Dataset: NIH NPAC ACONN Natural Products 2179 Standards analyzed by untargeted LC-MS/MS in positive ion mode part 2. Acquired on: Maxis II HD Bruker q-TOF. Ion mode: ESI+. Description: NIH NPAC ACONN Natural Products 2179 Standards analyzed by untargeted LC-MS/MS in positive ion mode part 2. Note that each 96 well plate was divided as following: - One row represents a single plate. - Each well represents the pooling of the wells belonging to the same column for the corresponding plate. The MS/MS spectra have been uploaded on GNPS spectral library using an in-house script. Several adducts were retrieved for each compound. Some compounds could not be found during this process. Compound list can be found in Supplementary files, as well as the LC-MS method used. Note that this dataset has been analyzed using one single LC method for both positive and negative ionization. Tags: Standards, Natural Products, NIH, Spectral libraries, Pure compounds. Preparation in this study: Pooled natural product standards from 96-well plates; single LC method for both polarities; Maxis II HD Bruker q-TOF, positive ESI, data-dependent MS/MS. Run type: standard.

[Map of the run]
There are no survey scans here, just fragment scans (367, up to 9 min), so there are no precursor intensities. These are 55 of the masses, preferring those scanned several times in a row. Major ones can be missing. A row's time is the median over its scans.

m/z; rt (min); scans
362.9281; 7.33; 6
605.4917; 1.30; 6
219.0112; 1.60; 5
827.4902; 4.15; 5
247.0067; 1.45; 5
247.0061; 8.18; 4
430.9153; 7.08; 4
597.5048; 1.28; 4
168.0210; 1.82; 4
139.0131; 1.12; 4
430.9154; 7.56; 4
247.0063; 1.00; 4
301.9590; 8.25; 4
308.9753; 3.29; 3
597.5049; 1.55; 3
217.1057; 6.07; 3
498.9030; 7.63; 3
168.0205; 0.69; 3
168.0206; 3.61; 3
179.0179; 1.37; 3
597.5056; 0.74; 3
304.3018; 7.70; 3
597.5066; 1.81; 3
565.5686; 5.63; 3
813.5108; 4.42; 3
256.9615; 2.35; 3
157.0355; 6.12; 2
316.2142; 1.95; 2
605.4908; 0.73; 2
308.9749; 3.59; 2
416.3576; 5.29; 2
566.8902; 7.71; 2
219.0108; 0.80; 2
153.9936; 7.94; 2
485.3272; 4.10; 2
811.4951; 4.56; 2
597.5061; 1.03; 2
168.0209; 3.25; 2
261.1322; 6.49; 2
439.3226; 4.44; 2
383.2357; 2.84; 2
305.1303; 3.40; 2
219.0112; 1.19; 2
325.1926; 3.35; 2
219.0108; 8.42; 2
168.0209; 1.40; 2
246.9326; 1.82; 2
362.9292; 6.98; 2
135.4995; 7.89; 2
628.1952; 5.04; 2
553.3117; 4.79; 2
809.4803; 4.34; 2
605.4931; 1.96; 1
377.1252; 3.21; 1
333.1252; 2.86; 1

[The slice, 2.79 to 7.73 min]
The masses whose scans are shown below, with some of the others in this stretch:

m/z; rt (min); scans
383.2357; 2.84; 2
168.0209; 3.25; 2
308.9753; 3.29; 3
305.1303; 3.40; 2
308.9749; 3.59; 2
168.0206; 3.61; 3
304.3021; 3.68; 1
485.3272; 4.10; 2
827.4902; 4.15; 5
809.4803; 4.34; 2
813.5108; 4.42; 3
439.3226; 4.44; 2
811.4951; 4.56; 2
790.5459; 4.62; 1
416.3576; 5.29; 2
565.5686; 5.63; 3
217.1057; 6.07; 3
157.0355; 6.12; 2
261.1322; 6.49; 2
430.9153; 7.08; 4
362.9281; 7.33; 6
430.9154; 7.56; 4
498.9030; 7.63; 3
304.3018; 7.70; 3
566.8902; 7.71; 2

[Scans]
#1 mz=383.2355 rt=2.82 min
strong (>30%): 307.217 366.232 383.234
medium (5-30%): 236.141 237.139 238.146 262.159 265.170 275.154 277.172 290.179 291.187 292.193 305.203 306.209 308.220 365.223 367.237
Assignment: Likely formula C23H30N2O3 ([M+H]+, ion C23H31N2O3+). Estimated probability 0.92.

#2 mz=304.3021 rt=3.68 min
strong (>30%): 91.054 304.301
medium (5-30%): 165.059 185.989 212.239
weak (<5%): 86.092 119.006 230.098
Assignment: The ion is C21H38N+. Estimated probability 0.95. Likely class: Benzene and substituted derivatives.

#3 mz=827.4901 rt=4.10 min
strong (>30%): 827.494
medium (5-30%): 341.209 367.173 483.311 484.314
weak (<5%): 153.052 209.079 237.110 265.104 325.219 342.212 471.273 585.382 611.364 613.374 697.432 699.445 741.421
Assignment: Likely formula C45H72O12 ([M+Na]+, ion C45H72NaO12+). Estimated probability 0.97. Likely class: Macrolides and analogues.

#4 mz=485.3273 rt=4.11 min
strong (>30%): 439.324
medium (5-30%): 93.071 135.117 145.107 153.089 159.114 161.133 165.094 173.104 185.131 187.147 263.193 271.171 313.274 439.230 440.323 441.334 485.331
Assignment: The ion is C30H45O5+. Estimated probability 0.95.

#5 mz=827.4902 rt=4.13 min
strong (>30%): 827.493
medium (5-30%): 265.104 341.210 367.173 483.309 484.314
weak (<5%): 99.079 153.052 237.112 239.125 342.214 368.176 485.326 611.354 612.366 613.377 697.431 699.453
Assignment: Likely formula C45H72O12 ([M+Na]+, ion C45H72NaO12+). Estimated probability 0.97. Likely class: Macrolides and analogues.

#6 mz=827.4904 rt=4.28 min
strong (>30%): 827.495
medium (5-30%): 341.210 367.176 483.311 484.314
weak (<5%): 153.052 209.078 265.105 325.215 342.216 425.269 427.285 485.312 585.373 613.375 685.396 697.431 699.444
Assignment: Likely formula C45H72O12 ([M+Na]+, ion C45H72NaO12+). Estimated probability 0.98. Likely class: Macrolides and analogues.

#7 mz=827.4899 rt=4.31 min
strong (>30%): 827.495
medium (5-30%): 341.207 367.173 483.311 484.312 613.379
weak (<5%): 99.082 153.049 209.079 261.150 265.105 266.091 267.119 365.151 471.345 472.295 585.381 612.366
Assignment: Likely formula C45H72O12 ([M+Na]+, ion C45H72NaO12+). Estimated probability 0.95. Likely class: Macrolides and analogues.

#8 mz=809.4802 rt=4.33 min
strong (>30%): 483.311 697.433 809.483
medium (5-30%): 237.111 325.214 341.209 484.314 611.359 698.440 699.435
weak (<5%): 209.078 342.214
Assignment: Likely formula C45H70O11 ([M+Na]+, ion C45H70NaO11+). Estimated probability 0.91.

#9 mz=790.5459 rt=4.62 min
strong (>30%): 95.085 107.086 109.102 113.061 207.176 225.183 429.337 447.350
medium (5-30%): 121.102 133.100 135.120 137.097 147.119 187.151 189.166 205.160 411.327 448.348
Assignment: The ion is C45H76NO10+. Estimated probability 0.91.

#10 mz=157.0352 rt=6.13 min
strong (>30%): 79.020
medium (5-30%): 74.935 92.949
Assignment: The ion is C4H13O2S2+. Estimated probability 0.99.

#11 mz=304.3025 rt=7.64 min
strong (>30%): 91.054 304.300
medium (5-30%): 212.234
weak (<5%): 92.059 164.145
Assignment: [M]+ of C21H38N: Benzododecinium, CCCCCCCCCCCC[N+](C)(C)Cc1ccccc1, or an isomer much like it. Estimated probability 0.96. Likely class: Benzene and substituted derivatives.
Structure candidates for C21H38N [M]+, most likely first: Benzododecinium, CCCCCCCCCCCC[N+](C)(C)Cc1ccccc1: 48%; not listed: 52%

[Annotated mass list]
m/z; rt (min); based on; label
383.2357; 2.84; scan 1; probably C23H30N2O3 [M+H]+
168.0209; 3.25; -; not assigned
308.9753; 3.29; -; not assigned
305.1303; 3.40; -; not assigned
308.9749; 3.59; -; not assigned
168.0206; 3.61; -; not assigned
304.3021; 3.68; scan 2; C21H38N+
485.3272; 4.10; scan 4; C30H45O5+
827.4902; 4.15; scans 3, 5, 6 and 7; probably C45H72O12 [M+Na]+
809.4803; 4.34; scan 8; probably C45H70O11 [M+Na]+
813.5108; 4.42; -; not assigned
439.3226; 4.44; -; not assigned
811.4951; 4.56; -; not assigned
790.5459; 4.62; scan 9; C45H76NO10+
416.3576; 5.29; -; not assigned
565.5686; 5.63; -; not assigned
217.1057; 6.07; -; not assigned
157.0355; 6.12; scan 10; C4H13O2S2+
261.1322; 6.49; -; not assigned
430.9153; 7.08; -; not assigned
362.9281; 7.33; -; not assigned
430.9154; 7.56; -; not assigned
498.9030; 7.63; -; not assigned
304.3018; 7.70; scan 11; Benzododecinium or an isomer, C21H38N [M]+, usually a lab contaminant
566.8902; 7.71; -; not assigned